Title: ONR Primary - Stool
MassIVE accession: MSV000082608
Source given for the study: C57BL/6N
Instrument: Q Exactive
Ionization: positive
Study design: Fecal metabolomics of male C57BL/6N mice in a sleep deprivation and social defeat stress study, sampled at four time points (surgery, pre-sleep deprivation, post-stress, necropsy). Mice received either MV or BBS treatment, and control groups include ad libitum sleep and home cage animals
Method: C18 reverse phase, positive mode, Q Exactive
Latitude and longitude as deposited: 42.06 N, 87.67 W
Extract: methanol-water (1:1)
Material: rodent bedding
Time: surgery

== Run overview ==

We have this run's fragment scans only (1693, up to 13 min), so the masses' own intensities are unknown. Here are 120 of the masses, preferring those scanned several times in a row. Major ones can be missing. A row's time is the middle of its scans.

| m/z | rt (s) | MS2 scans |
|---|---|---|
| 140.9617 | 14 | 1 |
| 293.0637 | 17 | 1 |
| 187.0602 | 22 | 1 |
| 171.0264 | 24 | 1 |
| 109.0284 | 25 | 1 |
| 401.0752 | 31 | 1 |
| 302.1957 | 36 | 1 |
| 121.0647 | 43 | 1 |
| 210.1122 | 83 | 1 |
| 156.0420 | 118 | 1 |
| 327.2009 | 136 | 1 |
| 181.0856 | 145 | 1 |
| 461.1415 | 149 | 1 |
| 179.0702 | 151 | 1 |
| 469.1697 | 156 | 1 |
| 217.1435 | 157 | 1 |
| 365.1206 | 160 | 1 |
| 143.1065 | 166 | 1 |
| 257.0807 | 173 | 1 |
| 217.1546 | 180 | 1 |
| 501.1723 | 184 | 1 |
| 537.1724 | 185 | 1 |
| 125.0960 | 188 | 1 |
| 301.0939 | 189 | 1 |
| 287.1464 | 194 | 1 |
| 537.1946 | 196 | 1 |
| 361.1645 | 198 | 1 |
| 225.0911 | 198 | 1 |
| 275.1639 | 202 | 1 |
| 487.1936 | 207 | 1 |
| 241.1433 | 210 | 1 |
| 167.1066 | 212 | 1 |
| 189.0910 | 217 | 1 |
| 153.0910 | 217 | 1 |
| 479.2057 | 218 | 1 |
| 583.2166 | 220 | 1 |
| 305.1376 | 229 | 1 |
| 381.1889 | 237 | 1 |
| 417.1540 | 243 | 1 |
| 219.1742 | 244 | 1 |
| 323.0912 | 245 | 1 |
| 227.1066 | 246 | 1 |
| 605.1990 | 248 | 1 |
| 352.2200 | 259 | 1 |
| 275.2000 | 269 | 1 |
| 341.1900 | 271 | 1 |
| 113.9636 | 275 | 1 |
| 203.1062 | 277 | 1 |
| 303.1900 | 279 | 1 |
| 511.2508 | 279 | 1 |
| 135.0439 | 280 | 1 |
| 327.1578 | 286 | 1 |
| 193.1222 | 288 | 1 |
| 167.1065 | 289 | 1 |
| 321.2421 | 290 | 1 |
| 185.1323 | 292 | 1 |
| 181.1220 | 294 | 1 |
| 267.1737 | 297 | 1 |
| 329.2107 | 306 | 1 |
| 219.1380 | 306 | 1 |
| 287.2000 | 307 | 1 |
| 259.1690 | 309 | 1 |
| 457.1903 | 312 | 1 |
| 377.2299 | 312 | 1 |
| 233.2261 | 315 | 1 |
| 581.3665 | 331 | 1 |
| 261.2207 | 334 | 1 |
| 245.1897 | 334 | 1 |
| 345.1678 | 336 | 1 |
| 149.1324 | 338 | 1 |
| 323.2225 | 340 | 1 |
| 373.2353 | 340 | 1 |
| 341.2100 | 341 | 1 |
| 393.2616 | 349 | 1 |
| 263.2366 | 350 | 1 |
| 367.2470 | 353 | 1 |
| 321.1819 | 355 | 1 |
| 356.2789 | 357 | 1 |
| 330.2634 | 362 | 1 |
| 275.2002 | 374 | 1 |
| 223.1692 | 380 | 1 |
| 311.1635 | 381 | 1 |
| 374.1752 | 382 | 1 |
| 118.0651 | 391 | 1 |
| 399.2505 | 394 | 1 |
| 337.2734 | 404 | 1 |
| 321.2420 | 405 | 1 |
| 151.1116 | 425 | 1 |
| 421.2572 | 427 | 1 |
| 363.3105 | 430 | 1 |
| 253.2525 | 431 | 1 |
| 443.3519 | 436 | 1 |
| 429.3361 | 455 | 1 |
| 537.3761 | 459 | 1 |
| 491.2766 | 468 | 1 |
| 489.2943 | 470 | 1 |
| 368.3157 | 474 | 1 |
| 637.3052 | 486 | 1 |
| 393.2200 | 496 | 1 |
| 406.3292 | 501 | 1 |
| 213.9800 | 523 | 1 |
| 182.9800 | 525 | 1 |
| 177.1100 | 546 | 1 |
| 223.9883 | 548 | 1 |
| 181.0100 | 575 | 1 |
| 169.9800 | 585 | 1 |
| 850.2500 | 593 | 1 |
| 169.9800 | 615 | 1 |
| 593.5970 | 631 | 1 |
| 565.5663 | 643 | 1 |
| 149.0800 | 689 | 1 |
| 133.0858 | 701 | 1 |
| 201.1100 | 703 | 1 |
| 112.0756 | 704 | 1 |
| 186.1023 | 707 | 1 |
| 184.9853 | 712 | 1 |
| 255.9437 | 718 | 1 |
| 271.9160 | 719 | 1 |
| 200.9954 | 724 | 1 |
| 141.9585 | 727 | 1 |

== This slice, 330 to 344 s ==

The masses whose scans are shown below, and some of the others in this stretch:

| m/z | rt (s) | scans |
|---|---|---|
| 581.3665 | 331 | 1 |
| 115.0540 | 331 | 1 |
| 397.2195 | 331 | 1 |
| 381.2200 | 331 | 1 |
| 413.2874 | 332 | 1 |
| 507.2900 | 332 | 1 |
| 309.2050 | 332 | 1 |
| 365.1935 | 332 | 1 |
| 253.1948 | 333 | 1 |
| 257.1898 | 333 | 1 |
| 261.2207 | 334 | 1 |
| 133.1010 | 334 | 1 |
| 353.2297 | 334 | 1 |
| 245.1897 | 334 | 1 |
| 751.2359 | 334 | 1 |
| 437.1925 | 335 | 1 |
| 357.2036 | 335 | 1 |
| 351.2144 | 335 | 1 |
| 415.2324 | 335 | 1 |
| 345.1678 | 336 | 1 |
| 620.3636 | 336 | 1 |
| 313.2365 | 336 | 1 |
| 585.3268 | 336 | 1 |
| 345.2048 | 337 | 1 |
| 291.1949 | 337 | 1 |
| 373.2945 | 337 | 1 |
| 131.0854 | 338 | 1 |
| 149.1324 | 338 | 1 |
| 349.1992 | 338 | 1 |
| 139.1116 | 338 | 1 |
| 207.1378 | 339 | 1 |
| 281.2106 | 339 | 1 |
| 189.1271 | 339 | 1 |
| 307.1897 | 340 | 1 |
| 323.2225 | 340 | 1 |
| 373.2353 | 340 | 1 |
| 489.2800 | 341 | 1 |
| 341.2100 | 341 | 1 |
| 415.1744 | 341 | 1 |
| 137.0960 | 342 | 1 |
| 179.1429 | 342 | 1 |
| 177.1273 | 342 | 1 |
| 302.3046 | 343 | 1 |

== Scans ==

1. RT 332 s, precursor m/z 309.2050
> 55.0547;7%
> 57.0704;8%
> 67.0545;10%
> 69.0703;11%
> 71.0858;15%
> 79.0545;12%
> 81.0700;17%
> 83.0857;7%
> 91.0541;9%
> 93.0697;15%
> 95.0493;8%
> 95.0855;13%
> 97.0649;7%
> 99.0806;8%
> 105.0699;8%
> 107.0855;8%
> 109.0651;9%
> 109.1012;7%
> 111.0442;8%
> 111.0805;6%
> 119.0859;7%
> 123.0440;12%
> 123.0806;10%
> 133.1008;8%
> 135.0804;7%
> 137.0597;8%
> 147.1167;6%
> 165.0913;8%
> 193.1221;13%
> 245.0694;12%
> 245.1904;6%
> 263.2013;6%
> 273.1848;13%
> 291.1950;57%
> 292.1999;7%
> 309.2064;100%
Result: A weak lead: FA 18:4;O2, C18H28O4, [M+H]+. Confidence 0.56.
Fragment ions:
  55.0547: C4H7+
  57.0704: C4H9+
  67.0545: C5H7+
  69.0703: C5H9+
  71.0858: C5H11+
  79.0545: C6H7+
  81.0700: C6H9+
  83.0857: C6H11+
  91.0541: C7H7+
  93.0697: C7H9+
  95.0493: C6H7O+
  95.0855: C7H11+
  97.0649: C6H9O+
  99.0806: C6H11O+
  105.0699: C8H9+
  107.0855: C8H11+
  109.0651: C7H9O+
  109.1012: C8H13+
  111.0442: C6H7O2+
  111.0805: C7H11O+
  119.0859: C9H11+
  123.0440: C7H7O2+
  123.0806: C8H11O+
  133.1008: C10H13+
  135.0804: C9H11O+
  137.0597: C8H9O2+
  147.1167: C11H15+
  165.0913: C10H13O2+
  193.1221: C12H17O2+
  245.1904: C17H25O+ loss of CH2O2 + H2O
  263.2013: C17H27O2+ loss of CH2O2
  273.1848: C18H25O2+ loss of 2 H2O
  291.1950: C18H27O3+ loss of H2O
  309.2064: precursor

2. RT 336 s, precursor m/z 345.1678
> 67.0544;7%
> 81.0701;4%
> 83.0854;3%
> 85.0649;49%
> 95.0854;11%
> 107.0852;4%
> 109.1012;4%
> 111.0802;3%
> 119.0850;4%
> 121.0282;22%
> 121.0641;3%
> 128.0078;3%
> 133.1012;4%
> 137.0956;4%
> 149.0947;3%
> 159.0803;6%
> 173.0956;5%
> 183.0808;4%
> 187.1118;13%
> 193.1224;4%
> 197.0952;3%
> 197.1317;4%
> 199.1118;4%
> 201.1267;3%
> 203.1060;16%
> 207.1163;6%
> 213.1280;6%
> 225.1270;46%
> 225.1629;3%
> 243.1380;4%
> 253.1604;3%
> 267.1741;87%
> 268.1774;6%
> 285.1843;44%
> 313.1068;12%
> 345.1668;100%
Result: Best ion formula, uncertain: C18H26NaO5+. A better scan would help confirm this. Confidence 0.65.
Fragment ions:
  67.0544: C5H7+
  81.0701: C6H9+
  85.0649: C5H9O+
  95.0854: C7H11+
  107.0852: C8H11+
  109.1012: C8H13+
  119.0850: C9H11+
  121.0282: C7H5O2+
  133.1012: C10H13+
  137.0956: C9H13O+
  159.0803: C11H11O+
  173.0956: C12H13O+
  183.0808: C13H11O+
  187.1118: C13H15O+
  193.1224: C12H17O2+
  197.1317: C15H17+
  199.1118: C14H15O+
  203.1060: C13H15O2+
  207.1163: C16H15+
  213.1280: C15H17O+
  225.1270: C16H17O+
  225.1629: C17H21+
  243.1380: C16H19O2+
  345.1668: precursor

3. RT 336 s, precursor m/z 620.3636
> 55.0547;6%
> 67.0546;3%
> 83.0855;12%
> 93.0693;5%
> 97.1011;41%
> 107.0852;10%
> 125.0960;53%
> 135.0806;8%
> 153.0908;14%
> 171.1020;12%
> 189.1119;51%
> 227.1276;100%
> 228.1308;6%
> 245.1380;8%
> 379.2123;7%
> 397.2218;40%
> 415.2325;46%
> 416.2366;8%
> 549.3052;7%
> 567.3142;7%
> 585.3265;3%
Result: Best ion formula, uncertain: C30H54NO12+.
Fragment ions:
  55.0547: C4H7+
  83.0855: C6H11+
  93.0693: C7H9+
  97.1011: C7H13+
  107.0852: C8H11+
  125.0960: C8H13O+
  135.0806: C9H11O+
  153.0908: C9H13O2+
  171.1020: C9H15O3+
  189.1119: C9H17O4+
  227.1276: C12H19O4+
  245.1380: C12H21O5+
  397.2218: C21H33O7+
  415.2325: C21H35O8+
  549.3052: C30H45O9+
  567.3142: C30H47O10+ loss of 2 H2O + NH3

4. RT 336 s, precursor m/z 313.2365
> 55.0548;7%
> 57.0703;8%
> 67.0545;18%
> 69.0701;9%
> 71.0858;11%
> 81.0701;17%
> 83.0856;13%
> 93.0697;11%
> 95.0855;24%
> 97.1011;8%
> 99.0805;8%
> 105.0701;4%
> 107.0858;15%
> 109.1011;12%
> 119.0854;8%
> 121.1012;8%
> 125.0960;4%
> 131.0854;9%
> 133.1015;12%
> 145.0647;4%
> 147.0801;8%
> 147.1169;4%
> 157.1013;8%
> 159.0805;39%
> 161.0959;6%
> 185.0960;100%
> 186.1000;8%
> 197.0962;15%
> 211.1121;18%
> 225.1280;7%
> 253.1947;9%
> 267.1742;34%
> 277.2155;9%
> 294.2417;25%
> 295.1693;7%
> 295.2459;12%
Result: Best ion formula, uncertain: C18H33O4+. A better scan would help confirm this.

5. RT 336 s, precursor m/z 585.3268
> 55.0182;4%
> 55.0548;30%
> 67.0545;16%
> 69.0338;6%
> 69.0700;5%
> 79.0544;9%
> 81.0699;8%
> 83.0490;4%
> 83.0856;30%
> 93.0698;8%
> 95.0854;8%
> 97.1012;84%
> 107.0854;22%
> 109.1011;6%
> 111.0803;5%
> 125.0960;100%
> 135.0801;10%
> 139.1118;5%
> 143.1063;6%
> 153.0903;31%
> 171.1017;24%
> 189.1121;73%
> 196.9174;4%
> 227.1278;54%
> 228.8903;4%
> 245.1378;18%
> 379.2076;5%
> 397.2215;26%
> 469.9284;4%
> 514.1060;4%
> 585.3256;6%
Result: Best ion formula, uncertain: C30H49O11+.
Fragment ions:
  55.0182: C3H3O+
  55.0548: C4H7+
  67.0545: C5H7+
  69.0338: C4H5O+
  69.0700: C5H9+
  79.0544: C6H7+
  81.0699: C6H9+
  83.0490: C5H7O+
  83.0856: C6H11+
  93.0698: C7H9+
  95.0854: C7H11+
  97.1012: C7H13+
  107.0854: C8H11+
  109.1011: C8H13+
  111.0803: C7H11O+
  125.0960: C8H13O+
  135.0801: C9H11O+
  139.1118: C9H15O+
  143.1063: C8H15O2+
  153.0903: C9H13O2+
  171.1017: C9H15O3+
  189.1121: C9H17O4+
  227.1278: C12H19O4+
  245.1378: C12H21O5+
  397.2215: C21H33O7+
  585.3256: precursor

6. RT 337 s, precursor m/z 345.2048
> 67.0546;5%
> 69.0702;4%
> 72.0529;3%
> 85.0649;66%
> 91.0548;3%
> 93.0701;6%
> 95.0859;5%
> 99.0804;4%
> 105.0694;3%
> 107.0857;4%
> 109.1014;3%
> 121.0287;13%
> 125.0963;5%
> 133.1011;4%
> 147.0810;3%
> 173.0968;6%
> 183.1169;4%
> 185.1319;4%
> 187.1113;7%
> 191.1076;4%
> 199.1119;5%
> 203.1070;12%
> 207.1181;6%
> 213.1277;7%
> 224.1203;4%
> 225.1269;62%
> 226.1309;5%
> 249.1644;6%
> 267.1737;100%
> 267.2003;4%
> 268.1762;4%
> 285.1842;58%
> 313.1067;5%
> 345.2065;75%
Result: Likely formula C21H28O4 ([M+H]+, ion C21H29O4+). Confidence 0.83. Class: Prenol lipids.
Fragment ions:
  67.0546: C5H7+
  85.0649: C5H9O+
  93.0701: C7H9+
  95.0859: C7H11+
  99.0804: C6H11O+
  121.0287: C7H5O2+
  125.0963: C8H13O+
  173.0968: C12H13O+
  187.1113: C13H15O+
  199.1119: C14H15O+
  203.1070: C13H15O2+
  213.1277: C15H17O+
  225.1269: C16H17O+
  249.1644: C19H21+
  267.1737: C19H23O+ loss of C2H6O3
  285.1842: C19H25O2+ loss of C2H4O2
  345.2065: precursor
Chance of each structure for C21H28O4 [M+H]+:
  COC(=O)C1(C)CCCC2(C)c3ccc(C(C)C)cc3C(=O)C(O)C12 7%
  CC(C)c1ccc2c(c1)C(=O)C(O)C1C(C)(CC(=O)O)CCCC21C 4%
  not listed 89%

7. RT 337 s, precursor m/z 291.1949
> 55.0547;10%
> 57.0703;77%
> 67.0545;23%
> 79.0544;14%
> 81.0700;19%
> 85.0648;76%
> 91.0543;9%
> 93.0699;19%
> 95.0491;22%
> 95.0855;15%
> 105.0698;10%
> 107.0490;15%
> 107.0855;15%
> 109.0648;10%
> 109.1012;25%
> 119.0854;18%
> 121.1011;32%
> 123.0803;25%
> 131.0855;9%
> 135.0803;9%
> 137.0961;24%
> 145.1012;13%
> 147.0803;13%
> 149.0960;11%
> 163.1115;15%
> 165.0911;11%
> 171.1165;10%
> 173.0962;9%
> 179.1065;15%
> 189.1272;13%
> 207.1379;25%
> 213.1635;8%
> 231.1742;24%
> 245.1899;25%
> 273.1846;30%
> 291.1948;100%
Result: Elutes with scan 1, and together they fit one molecule, C18H28O4, as [M+H]+ there and [M+H-H2O]+ here. That would make the ion C18H27O3+.
Fragment ions:
  55.0547: C4H7+
  57.0703: C4H9+
  67.0545: C5H7+
  79.0544: C6H7+
  81.0700: C6H9+
  85.0648: C5H9O+
  91.0543: C7H7+
  93.0699: C7H9+
  95.0491: C6H7O+
  95.0855: C7H11+
  105.0698: C8H9+
  107.0490: C7H7O+
  107.0855: C8H11+
  109.0648: C7H9O+
  109.1012: C8H13+
  119.0854: C9H11+
  121.1011: C9H13+
  123.0803: C8H11O+
  131.0855: C10H11+
  135.0803: C9H11O+
  137.0961: C9H13O+
  145.1012: C11H13+
  147.0803: C10H11O+
  149.0960: C10H13O+
  163.1115: C11H15O+
  165.0911: C10H13O2+
  171.1165: C13H15+
  173.0962: C12H13O+
  179.1065: C11H15O2+
  189.1272: C13H17O+
  207.1379: C13H19O2+ loss of C5H8O
  213.1635: C16H21+ loss of C2H6O3
  231.1742: C16H23O+ loss of C2H4O2
  245.1899: C17H25O+ loss of CH2O2
  273.1846: C18H25O2+ loss of H2O
  291.1948: precursor

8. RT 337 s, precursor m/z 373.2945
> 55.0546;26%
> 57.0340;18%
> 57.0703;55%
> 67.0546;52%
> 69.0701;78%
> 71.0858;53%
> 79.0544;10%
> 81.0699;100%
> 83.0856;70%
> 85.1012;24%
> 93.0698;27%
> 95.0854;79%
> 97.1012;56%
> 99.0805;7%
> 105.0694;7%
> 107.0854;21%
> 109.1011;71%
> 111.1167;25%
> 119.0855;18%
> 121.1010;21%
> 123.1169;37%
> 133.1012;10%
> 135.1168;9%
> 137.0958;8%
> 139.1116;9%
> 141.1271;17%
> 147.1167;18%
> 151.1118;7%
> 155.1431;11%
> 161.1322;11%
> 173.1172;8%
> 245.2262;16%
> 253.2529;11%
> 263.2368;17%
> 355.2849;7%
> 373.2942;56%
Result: A weak lead: MG 18:1;O, C21H40O5, [M+H]+. Confidence 0.56.
Fragment ions:
  55.0546: C4H7+
  57.0340: C3H5O+
  57.0703: C4H9+
  67.0546: C5H7+
  69.0701: C5H9+
  71.0858: C5H11+
  79.0544: C6H7+
  81.0699: C6H9+
  83.0856: C6H11+
  85.1012: C6H13+
  93.0698: C7H9+
  95.0854: C7H11+
  97.1012: C7H13+
  99.0805: C6H11O+
  105.0694: C8H9+
  107.0854: C8H11+
  109.1011: C8H13+
  111.1167: C8H15+
  119.0855: C9H11+
  121.1010: C9H13+
  123.1169: C9H15+
  133.1012: C10H13+
  135.1168: C10H15+
  137.0958: C9H13O+
  139.1116: C9H15O+
  141.1271: C9H17O+
  147.1167: C11H15+
  151.1118: C10H15O+
  155.1431: C10H19O+
  161.1322: C12H17+
  173.1172: C9H17O3+
  245.2262: C18H29+
  253.2529: C17H33O+
  263.2368: C18H31O+
  355.2849: C21H39O4+ loss of H2O
  373.2942: precursor

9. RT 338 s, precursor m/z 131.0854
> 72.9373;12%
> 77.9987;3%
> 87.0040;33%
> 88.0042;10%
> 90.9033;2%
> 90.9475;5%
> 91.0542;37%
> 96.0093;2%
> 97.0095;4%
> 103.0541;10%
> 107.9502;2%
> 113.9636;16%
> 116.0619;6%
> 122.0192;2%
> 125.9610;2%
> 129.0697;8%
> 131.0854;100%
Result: Best ion formula, uncertain: C10H11+.

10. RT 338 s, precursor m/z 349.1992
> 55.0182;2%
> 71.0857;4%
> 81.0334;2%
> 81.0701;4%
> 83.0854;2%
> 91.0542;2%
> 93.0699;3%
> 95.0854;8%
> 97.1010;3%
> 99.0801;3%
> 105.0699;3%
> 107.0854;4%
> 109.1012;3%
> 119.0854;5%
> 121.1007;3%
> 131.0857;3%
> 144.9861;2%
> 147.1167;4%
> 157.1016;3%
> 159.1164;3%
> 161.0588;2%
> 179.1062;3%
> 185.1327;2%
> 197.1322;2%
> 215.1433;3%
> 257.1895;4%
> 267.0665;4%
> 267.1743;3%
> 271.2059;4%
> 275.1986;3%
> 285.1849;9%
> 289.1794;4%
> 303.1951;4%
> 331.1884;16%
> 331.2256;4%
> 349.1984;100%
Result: Likely formula C18H30O5 ([M+Na]+, ion C18H30NaO5+). A better scan would help confirm this. Confidence 0.78.
Fragment ions:
  55.0182: C3H3O+
  71.0857: C5H11+
  81.0334: C5H5O+
  81.0701: C6H9+
  83.0854: C6H11+
  91.0542: C7H7+
  93.0699: C7H9+
  95.0854: C7H11+
  97.1010: C7H13+
  99.0801: C6H11O+
  105.0699: C8H9+
  107.0854: C8H11+
  109.1012: C8H13+
  119.0854: C9H11+
  121.1007: C9H13+
  131.0857: C10H11+
  147.1167: C11H15+
  157.1016: C12H13+
  159.1164: C12H15+
  161.0588: C10H9O2+
  179.1062: C11H15O2+
  185.1327: C14H17+
  197.1322: C15H17+
  215.1433: C15H19O+
  257.1895: C18H25O+
  275.1986: C16H28NaO2+ loss of C2H2O3
  289.1794: C18H25O3+
  331.1884: C18H28NaO4+ loss of H2O
  349.1984: precursor

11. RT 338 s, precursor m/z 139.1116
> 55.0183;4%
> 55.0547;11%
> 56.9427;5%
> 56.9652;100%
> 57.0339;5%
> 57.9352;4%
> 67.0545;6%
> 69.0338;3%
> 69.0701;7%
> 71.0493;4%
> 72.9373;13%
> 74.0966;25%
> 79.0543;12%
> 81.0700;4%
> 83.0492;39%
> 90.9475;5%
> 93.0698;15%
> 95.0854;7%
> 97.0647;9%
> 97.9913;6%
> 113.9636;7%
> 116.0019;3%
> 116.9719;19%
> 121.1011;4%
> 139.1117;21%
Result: Likely formula C9H14O ([M+H]+, ion C9H15O+). Much of the strong signal is not assigned to this ion.

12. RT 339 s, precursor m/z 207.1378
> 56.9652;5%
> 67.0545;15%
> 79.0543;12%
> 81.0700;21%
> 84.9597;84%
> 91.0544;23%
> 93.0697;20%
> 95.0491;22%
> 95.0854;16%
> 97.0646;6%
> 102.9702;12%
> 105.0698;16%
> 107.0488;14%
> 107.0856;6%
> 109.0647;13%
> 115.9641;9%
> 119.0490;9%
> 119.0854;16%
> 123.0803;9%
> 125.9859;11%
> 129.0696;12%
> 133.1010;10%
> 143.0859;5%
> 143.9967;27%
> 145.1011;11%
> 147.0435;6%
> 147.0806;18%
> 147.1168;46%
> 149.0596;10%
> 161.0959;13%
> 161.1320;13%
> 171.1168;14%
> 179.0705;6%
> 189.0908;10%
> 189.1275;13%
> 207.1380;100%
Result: The ion is C13H19O2+. Confidence 1.00.
Fragment ions:
  67.0545: C5H7+
  79.0543: C6H7+
  81.0700: C6H9+
  91.0544: C7H7+
  93.0697: C7H9+
  95.0491: C6H7O+
  95.0854: C7H11+
  97.0646: C6H9O+
  105.0698: C8H9+
  107.0488: C7H7O+
  107.0856: C8H11+
  109.0647: C7H9O+ loss of C6H10O
  119.0490: C8H7O+ loss of C5H12O
  119.0854: C9H11+ loss of C4H8O2
  123.0803: C8H11O+ loss of C5H8O
  129.0696: C10H9+
  133.1010: C10H13+ loss of C3H6O2
  143.0859: C11H11+
  145.1011: C11H13+ loss of C2H6O2
  147.0806: C10H11O+ loss of C3H8O
  147.1168: C11H15+ loss of C2H4O2
  149.0596: C9H9O2+ loss of C4H10
  161.0959: C11H13O+ loss of C2H6O
  161.1320: C12H17+ loss of CH2O2
  171.1168: C13H15+ loss of 2 H2O
  189.1275: C13H17O+ loss of H2O
  207.1380: precursor

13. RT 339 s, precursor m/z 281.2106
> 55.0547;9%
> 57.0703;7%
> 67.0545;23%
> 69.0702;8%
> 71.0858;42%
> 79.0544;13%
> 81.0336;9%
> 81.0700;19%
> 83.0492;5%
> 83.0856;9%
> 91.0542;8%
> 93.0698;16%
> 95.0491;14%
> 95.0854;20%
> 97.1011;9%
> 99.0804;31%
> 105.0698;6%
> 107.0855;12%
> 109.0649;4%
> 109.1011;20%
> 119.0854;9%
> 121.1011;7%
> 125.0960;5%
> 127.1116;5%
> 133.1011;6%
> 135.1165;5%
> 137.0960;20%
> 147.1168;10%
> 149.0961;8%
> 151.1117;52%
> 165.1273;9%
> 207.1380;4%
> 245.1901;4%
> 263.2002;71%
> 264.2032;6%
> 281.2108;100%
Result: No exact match. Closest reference: FA 18:2;O ([M+H-H2O]+ 279.2319), shifted by +1.9793 (+O -CH2). 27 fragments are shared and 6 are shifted. That gives C17H29O3+. The link is tentative.
Fragment ions:
  55.0547: C4H7+
  57.0703: C4H9+
  67.0545: C5H7+
  69.0702: C5H9+
  71.0858: C5H11+
  79.0544: C6H7+
  81.0336: C5H5O+
  81.0700: C6H9+
  83.0492: C5H7O+
  83.0856: C6H11+
  91.0542: C7H7+
  93.0698: C7H9+
  95.0491: C6H7O+
  95.0854: C7H11+
  97.1011: C7H13+
  99.0804: C6H11O+
  105.0698: C8H9+
  107.0855: C8H11+
  109.0649: C7H9O+
  109.1011: C8H13+
  119.0854: C9H11+
  121.1011: C9H13+
  125.0960: C8H13O+
  133.1011: C10H13+
  135.1165: C10H15+
  137.0960: C9H13O+
  147.1168: C11H15+
  149.0961: C10H13O+
  151.1117: C10H15O+
  165.1273: C11H17O+
  245.1901: C17H25O+ loss of 2 H2O
  263.2002: C17H27O2+ loss of H2O
  281.2108: precursor

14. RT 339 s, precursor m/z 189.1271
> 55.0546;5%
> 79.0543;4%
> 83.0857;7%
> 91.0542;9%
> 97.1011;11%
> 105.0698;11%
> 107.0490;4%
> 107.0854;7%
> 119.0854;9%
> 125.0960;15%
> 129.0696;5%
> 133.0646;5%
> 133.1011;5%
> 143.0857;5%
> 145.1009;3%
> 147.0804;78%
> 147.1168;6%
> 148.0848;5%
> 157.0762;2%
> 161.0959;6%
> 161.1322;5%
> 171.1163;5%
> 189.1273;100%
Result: The ion is C13H17O+. Confidence 1.00.
Fragment ions:
  55.0546: C4H7+
  79.0543: C6H7+
  83.0857: C6H11+
  91.0542: C7H7+ loss of C6H10O
  97.1011: C7H13+ loss of C6H4O
  105.0698: C8H9+ loss of C5H8O
  107.0490: C7H7O+ loss of C6H10
  107.0854: C8H11+ loss of C5H6O
  119.0854: C9H11+ loss of C4H6O
  125.0960: C8H13O+ loss of C5H4
  129.0696: C10H9+ loss of C3H8O
  133.0646: C9H9O+ loss of C4H8
  133.1011: C10H13+ loss of C3H4O
  143.0857: C11H11+ loss of C2H6O
  147.0804: C10H11O+ loss of C3H6
  147.1168: C11H15+ loss of C2H2O
  161.0959: C11H13O+ loss of C2H4
  161.1322: C12H17+ loss of CO
  171.1163: C13H15+ loss of H2O
  189.1273: precursor

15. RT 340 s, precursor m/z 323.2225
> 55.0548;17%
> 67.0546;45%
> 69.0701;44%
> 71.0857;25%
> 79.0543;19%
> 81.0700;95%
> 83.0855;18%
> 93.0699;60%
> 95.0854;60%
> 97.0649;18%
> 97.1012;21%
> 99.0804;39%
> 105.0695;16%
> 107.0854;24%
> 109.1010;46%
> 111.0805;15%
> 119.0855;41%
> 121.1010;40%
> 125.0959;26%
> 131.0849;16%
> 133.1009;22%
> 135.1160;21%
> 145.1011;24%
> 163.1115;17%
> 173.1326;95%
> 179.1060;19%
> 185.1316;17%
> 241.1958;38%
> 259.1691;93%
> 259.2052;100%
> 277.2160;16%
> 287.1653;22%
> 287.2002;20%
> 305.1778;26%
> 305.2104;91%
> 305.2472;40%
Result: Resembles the [M+H-2H2O]+ spectrum of FA 18:2;O3 (m/z 293.2111); the precursor differs by +CH2O. 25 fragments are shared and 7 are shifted. Ion formula C19H31O4+. The formula is firmer than the structure.
Fragment ions:
  55.0548: C4H7+
  67.0546: C5H7+
  69.0701: C5H9+
  79.0543: C6H7+
  81.0700: C6H9+
  83.0855: C6H11+
  93.0699: C7H9+
  95.0854: C7H11+
  97.0649: C6H9O+
  97.1012: C7H13+
  99.0804: C6H11O+
  105.0695: C8H9+
  107.0854: C8H11+
  109.1010: C8H13+
  111.0805: C7H11O+
  119.0855: C9H11+
  121.1010: C9H13+
  125.0959: C8H13O+
  131.0849: C10H11+
  133.1009: C10H13+
  135.1160: C10H15+
  145.1011: C11H13+
  163.1115: C11H15O+
  173.1326: C13H17+
  179.1060: C11H15O2+
  259.2052: C18H27O+ loss of CH2O2 + H2O
  277.2160: C18H29O2+ loss of CH2O2
  287.2002: C19H27O2+ loss of 2 H2O
  305.2104: C19H29O3+ loss of H2O

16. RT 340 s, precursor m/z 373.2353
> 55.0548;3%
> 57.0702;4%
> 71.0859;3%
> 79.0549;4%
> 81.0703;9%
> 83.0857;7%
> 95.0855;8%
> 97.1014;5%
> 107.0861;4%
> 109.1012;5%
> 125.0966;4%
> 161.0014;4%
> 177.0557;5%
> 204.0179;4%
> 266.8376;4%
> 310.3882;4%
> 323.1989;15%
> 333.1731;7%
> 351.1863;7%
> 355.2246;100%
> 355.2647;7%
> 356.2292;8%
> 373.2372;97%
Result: Precursor loses H2O to 355.2246. Fragments with one fitting formula: 109.1012 C8H13+, 97.1014 C7H13+, 95.0855 C7H11+, 83.0857 C6H11+, 81.0703 C6H9+. Formula candidates: C21H34NaO4+ 0.23.

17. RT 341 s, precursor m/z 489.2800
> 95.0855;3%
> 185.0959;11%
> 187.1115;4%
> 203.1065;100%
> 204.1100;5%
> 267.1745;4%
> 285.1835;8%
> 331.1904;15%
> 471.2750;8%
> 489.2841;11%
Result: Formula candidates: C23H41N2O9+ 0.43; C26H42NaO7+ 0.08.

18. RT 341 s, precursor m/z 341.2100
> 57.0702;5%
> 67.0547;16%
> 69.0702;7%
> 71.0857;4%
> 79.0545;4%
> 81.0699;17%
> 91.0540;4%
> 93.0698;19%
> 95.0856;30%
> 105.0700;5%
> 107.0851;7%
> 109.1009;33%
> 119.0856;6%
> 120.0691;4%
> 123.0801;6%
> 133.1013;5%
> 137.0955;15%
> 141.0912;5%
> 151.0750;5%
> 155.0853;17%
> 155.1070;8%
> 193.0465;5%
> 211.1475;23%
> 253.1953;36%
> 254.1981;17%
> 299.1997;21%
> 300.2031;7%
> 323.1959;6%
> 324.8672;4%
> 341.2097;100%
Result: Best ion formula, uncertain: C22H29O3+. Confidence 0.85.
Fragment ions:
  57.0702: C4H9+
  67.0547: C5H7+
  69.0702: C5H9+
  71.0857: C5H11+
  79.0545: C6H7+
  81.0699: C6H9+
  91.0540: C7H7+
  93.0698: C7H9+
  95.0856: C7H11+
  105.0700: C8H9+
  107.0851: C8H11+
  109.1009: C8H13+
  119.0856: C9H11+
  123.0801: C8H11O+
  133.1013: C10H13+
  137.0955: C9H13O+
  141.0912: C8H13O2+
  151.0750: C9H11O2+
  155.0853: C12H11+
  155.1070: C9H15O2+
  211.1475: C16H19+
  253.1953: C19H25+ loss of C3H4O3
  299.1997: C20H27O2+ loss of C2H2O
  341.2097: precursor

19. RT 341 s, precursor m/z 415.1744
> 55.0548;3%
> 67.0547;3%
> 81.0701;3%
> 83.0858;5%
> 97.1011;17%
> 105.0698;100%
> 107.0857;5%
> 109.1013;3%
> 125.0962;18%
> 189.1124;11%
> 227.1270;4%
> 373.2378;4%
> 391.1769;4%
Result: Formula candidates: C23H27O7+ 0.88. Under C23H27O7+: fragment formulas: 189.1124 C9H17O4+, 125.0962 C8H13O+, 107.0857 C8H11+, 105.0698 C8H9+, 97.1011 C7H13+, 83.0858 C6H11+.

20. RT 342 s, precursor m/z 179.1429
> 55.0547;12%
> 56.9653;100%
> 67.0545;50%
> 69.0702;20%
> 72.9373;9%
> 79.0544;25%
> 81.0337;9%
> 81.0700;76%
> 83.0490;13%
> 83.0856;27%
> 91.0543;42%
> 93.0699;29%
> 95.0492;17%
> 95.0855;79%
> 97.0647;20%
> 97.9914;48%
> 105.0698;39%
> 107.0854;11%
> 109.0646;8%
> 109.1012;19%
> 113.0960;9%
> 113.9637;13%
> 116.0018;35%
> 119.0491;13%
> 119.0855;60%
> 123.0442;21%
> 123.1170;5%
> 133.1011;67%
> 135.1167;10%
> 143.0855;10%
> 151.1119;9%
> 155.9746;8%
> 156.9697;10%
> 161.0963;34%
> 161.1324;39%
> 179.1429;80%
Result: The ion is C12H19O+. Confidence 0.99.
Fragment ions:
  55.0547: C4H7+
  67.0545: C5H7+
  69.0702: C5H9+
  79.0544: C6H7+
  81.0337: C5H5O+ loss of C7H14
  81.0700: C6H9+ loss of C6H10O
  83.0490: C5H7O+ loss of C7H12
  83.0856: C6H11+ loss of C6H8O
  91.0543: C7H7+ loss of C5H12O
  93.0699: C7H9+ loss of C5H10O
  95.0492: C6H7O+ loss of C6H12
  95.0855: C7H11+ loss of C5H8O
  97.0647: C6H9O+ loss of C6H10
  105.0698: C8H9+ loss of C4H10O
  107.0854: C8H11+ loss of C4H8O
  109.0646: C7H9O+ loss of C5H10
  109.1012: C8H13+ loss of C4H6O
  113.0960: C7H13O+ loss of C5H6
  119.0855: C9H11+ loss of C3H8O
  123.1170: C9H15+ loss of C3H4O
  133.1011: C10H13+ loss of C2H6O
  135.1167: C10H15+ loss of C2H4O
  151.1119: C10H15O+ loss of C2H4
  161.1324: C12H17+ loss of H2O
  179.1429: precursor

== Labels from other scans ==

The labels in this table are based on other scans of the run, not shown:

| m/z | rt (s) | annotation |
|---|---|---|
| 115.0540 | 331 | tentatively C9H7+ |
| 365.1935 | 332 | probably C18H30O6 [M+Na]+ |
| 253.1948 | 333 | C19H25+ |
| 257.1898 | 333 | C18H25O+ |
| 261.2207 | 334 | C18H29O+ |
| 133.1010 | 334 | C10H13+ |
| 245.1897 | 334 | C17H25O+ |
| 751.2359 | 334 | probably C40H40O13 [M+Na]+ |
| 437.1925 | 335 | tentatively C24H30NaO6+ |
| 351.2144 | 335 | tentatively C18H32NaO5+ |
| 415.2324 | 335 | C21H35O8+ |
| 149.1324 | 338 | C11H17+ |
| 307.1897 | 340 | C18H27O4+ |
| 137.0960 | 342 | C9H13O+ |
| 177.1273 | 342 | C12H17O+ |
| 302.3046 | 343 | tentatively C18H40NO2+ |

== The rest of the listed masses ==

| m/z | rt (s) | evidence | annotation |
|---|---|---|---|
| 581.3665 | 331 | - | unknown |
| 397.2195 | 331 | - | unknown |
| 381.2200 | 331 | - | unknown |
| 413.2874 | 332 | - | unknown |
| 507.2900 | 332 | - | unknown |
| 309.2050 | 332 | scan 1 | tentatively FA 18:4;O2, C18H28O4 [M+H]+ |
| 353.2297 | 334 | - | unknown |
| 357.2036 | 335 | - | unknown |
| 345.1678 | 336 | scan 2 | tentatively C18H26NaO5+ |
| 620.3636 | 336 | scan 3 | tentatively C30H54NO12+ |
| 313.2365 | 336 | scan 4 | tentatively C18H33O4+ |
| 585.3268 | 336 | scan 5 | tentatively C30H49O11+ |
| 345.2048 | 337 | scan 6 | probably C21H28O4 [M+H]+ |
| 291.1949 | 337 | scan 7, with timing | probably [M+H-H2O]+ of the molecule that gives 309.2050 (tentatively FA 18:4;O2) |
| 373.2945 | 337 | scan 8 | tentatively MG 18:1;O, C21H40O5 [M+H]+ |
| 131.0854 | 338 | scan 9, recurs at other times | tentatively C10H11+ (perhaps background, or a peak's tail) |
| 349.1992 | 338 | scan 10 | probably C18H30O5 [M+Na]+ |
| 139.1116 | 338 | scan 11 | probably C9H14O [M+H]+ (the spectrum may be mixed) |
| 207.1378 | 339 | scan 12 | C13H19O2+ |
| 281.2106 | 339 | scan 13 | C17H29O3+ |
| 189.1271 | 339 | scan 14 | C13H17O+ |
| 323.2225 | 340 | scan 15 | C19H31O4+ |
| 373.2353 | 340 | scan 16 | unknown |
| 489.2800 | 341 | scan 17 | unknown |
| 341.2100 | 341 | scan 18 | tentatively C22H29O3+ |
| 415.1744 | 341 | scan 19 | unknown |
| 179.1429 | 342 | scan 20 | C12H19O+ |

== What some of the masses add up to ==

- At 332 s, 2 masses probably come from one molecule, tentatively FA 18:4;O2 (C18H28O4): 309.2050 [M+H]+ and 291.1949 [M+H-H2O]+.